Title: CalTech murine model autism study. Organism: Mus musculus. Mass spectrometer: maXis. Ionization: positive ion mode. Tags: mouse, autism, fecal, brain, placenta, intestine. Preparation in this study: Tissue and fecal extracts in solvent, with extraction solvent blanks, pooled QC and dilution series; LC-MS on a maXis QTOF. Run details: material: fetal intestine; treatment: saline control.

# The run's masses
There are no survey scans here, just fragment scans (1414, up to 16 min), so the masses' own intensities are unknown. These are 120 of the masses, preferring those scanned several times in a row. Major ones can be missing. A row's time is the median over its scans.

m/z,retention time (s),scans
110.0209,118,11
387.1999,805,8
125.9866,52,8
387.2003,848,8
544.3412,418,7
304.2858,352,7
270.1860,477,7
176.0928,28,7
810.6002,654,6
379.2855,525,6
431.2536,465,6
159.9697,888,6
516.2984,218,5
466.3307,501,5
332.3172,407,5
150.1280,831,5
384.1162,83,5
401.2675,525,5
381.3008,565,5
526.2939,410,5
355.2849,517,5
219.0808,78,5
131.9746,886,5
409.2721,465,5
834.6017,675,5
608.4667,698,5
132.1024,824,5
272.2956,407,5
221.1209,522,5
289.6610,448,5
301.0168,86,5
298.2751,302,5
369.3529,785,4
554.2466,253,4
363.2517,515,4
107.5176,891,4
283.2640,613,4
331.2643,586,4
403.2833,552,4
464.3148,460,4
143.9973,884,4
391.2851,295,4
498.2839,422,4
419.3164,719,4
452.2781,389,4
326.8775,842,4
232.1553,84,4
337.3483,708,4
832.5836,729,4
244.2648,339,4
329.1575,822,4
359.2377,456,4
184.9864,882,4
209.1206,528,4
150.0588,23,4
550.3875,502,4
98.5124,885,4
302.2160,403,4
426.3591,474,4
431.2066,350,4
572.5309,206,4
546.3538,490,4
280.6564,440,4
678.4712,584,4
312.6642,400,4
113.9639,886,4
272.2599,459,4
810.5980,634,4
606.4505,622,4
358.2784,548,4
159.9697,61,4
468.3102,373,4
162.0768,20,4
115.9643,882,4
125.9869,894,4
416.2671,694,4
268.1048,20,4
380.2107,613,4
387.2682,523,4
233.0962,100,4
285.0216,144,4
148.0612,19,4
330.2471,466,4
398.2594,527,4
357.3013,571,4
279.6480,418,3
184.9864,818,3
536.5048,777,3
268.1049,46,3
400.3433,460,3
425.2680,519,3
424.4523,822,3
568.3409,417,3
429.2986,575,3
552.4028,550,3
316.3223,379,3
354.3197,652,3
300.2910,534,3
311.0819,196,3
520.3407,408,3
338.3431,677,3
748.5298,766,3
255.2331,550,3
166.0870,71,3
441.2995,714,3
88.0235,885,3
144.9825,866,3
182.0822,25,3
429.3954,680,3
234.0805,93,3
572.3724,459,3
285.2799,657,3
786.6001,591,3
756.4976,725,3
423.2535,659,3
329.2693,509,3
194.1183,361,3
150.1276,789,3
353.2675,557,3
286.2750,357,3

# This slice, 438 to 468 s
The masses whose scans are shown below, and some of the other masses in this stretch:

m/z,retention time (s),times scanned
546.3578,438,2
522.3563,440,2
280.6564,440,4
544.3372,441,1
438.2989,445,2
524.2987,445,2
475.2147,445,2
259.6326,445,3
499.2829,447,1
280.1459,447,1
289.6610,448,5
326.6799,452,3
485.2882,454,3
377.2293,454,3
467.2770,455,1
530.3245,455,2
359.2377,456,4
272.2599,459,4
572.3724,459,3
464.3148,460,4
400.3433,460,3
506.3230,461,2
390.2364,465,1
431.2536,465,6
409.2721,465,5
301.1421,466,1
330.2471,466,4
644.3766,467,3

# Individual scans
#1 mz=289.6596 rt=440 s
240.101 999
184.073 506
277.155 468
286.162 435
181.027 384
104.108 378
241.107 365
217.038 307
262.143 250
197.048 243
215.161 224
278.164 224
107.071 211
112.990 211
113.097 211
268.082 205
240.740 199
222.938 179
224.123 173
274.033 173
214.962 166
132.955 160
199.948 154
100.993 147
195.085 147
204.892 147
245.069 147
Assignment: Unknown.

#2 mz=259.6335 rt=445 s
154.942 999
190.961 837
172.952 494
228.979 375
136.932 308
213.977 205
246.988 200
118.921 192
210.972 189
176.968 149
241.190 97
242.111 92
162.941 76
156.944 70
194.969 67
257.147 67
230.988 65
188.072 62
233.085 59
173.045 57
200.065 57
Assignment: Reads as inorganic or metal-containing ion. (p = 0.80)

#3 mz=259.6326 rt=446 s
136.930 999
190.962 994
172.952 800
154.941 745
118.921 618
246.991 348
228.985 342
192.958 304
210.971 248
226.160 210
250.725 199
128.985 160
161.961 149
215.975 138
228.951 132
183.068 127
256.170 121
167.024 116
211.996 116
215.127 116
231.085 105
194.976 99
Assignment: Reads as inorganic or metal-containing ion. (p = 0.80)

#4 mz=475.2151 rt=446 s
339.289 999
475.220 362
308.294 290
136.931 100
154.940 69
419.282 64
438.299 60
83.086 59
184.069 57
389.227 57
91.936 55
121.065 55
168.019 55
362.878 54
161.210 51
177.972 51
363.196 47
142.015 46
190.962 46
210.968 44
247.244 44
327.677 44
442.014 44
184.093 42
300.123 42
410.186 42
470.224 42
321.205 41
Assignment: Low-mass fragments fit 121.065 C8H9O+, 83.086 C6H11+.

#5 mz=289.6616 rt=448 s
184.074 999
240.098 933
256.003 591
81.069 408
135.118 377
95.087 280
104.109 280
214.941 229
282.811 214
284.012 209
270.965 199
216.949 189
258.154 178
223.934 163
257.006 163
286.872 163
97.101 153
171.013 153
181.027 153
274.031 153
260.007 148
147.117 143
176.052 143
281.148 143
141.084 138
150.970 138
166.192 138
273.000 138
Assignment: Low-mass fragments fit 81.069 C6H9+.

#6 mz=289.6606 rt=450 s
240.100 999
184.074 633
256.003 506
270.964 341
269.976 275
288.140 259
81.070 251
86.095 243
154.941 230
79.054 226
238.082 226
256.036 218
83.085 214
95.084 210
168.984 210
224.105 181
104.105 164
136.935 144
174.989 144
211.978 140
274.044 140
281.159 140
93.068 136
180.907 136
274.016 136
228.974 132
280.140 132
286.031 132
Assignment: Low-mass fragments fit 81.070 C6H9+, 79.054 C6H7+.

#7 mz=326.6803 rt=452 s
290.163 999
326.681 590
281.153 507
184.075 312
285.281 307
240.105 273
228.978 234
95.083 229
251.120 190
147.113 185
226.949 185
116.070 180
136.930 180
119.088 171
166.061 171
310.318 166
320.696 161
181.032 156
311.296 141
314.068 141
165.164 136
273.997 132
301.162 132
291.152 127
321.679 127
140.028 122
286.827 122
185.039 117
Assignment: Low-mass fragments fit 116.070 C5H10NO2+.

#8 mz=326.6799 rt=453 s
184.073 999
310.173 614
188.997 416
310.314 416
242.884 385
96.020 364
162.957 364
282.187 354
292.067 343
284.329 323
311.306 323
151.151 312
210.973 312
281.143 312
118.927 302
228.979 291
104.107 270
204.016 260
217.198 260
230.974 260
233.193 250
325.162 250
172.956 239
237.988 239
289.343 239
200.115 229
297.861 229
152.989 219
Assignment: Low-mass fragments fit 104.107 C5H14NO+, 96.020 C3H2N3O+. Possible markers: 104.107 (choline).

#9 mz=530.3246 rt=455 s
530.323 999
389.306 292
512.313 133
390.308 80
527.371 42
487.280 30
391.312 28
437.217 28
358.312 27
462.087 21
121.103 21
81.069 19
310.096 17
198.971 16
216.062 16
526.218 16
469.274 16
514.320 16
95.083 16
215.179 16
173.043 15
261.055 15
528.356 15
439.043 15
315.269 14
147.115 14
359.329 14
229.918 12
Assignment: A weak lead: LPE 22:4, C27H48NO7P, [M+H]+. A better scan would help confirm this. (p = 0.69).
Annotated peaks:
- 81.069 = C6H9+
- 215.179 = C16H23+
- 315.269 = C22H35O+
- 358.312 = C24H40NO+ loss of C3H9O6P
- 389.306 = C25H41O3+ loss of C2H8NO4P
- 469.274 = C25H42O6P+ loss of C2H7NO
- 512.313 = C27H47NO6P+ loss of H2O
- 530.323 = C27H49NO7P+ (precursor)

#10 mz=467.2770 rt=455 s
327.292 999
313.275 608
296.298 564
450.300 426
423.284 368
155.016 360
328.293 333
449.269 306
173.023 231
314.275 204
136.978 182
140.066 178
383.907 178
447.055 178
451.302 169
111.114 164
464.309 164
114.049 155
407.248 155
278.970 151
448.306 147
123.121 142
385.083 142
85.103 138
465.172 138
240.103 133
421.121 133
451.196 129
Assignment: Best ion formula, uncertain: C22H44O8P+. Another ion of the same compound would help confirm this.

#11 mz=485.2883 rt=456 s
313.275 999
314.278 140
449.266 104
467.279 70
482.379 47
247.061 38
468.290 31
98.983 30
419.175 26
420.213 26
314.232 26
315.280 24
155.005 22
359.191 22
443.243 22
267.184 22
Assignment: A weak lead: LPG 16:0, C22H45O9P, [M+H]+. A better scan would help confirm this. (p = 0.69).
Annotated peaks:
- 313.275 = C19H37O3+ loss of C3H9O6P
- 449.266 = C22H42O7P+ loss of 2 H2O
- 467.279 = C22H44O8P+ loss of H2O

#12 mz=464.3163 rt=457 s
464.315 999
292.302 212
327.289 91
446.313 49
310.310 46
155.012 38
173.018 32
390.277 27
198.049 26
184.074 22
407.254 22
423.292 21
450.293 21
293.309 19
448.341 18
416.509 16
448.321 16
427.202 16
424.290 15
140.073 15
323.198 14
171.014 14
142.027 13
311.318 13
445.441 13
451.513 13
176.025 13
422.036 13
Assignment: Ion formula C23H47NO6P+; adduct and structure open. A better scan would help confirm this.

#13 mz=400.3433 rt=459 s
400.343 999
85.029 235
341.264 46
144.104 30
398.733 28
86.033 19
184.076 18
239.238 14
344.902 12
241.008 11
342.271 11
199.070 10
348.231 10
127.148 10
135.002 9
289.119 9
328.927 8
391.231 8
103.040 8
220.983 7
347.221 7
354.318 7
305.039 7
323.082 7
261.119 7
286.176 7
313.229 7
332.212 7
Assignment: Ion formula C23H46NO4+; adduct and structure open. (p = 0.97). Likely class: Fatty Acyls. A better scan would help confirm this.
Annotated peaks:
- 85.029 = C4H5O2+
- 127.148 = C9H19+
- 239.238 = C16H31O+ loss of C7H15NO3
- 400.343 = C23H46NO4+ (precursor)

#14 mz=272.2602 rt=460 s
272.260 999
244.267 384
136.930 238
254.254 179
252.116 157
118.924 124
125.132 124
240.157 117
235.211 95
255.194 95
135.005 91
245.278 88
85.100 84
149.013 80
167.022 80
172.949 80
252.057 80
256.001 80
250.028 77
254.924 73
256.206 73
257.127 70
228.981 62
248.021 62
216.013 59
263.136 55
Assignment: Ion formula C16H34NO2+; adduct and structure open. A better scan would help confirm this.

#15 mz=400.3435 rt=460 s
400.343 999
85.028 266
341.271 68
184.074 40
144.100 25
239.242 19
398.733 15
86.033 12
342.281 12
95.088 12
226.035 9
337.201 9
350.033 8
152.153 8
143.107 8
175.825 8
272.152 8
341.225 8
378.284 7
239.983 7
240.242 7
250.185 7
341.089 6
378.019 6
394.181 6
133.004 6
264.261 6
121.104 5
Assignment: Ion formula C23H46NO4+; adduct and structure open. (p = 0.97). Likely class: Fatty Acyls. A better scan would help confirm this.
Annotated peaks:
- 85.028 = C4H5O2+
- 400.343 = C23H46NO4+ (precursor)

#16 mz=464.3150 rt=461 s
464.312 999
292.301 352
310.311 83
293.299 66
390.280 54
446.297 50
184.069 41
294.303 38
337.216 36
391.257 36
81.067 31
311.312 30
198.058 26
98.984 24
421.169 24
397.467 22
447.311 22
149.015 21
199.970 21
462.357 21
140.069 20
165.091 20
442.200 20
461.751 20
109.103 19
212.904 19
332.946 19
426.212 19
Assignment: A weak lead: LPE O-18:2, C23H46NO6P, [M+H]+. (p = 0.56).
Annotated peaks:
- 98.984 = H4O4P+
- 165.091 = C10H13O2+
- 292.301 = C20H38N+ loss of C3H9O6P
- 310.311 = C20H40NO+ loss of C3H7O5P
- 337.216 = C16H34O5P+ loss of C7H13NO
- 390.280 = C20H41NO4P+ loss of C3H6O2
- 464.312 = C23H47NO6P+ (precursor)

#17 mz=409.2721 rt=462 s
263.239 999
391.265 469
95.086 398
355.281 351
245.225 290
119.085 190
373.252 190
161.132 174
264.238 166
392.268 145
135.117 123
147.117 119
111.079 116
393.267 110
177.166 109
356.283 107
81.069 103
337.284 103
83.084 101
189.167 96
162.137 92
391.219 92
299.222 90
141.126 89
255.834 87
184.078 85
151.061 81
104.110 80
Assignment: Best ion formula, uncertain: C25H38NaO3+. (p = 0.72).
Annotated peaks:
- 95.086 = C7H11+
- 119.085 = C9H11+
- 135.117 = C10H15+
- 147.117 = C11H15+
- 263.239 = C18H31O+ loss of C7H7NaO2

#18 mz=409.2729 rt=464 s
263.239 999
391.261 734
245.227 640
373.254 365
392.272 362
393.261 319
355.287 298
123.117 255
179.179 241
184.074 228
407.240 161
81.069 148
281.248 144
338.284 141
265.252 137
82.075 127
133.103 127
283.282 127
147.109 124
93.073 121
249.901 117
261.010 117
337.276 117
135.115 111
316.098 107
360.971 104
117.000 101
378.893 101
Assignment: Best ion formula, uncertain: C25H38NaO3+. A better scan would help confirm this.

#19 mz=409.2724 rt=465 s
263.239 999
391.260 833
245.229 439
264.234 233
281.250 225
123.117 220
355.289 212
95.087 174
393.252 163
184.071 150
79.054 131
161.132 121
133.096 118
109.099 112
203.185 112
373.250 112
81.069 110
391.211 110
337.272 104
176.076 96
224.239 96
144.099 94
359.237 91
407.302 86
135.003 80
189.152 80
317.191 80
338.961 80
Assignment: Best ion formula, uncertain: C27H37O3+. A better scan would help confirm this.

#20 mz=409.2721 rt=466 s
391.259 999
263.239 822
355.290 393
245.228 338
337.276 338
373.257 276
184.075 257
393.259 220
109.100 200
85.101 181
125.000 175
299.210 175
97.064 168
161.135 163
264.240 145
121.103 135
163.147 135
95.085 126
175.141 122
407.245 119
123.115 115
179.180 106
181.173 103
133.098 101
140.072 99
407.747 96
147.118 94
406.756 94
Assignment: Best ion formula, uncertain: C27H37O3+. A better scan would help confirm this.

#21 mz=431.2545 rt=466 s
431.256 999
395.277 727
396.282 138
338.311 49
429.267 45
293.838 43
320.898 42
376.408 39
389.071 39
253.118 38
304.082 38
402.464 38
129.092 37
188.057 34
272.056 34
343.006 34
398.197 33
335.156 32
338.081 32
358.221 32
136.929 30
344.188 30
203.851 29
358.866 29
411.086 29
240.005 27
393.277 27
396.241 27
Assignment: Best ion formula, uncertain: C27H36NaO3+. Another ion of the same compound would help confirm this.

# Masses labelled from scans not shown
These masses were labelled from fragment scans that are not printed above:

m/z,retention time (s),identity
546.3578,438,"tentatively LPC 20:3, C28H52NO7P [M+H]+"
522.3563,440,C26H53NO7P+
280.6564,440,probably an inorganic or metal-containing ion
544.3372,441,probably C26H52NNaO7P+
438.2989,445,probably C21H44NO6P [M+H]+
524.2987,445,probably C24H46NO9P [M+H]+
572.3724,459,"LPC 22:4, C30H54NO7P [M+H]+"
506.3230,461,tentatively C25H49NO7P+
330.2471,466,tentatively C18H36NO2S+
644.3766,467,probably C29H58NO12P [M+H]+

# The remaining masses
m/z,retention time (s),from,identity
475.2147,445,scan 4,unknown
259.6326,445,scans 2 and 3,probably an inorganic or metal-containing ion
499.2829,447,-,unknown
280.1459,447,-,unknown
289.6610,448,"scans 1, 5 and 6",unknown
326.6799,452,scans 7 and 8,unknown
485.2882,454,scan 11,"tentatively LPG 16:0, C22H45O9P [M+H]+"
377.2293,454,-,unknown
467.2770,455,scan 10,tentatively C22H44O8P+
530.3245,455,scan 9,"tentatively LPE 22:4, C27H48NO7P [M+H]+"
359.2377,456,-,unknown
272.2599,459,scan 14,probably C16H34NO2+
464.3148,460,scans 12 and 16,"tentatively LPE O-18:2, C23H46NO6P [M+H]+"
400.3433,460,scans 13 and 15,probably C23H46NO4+
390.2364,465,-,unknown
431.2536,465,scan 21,tentatively C27H36NaO3+
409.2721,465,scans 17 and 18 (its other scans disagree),tentatively C25H38NaO3+
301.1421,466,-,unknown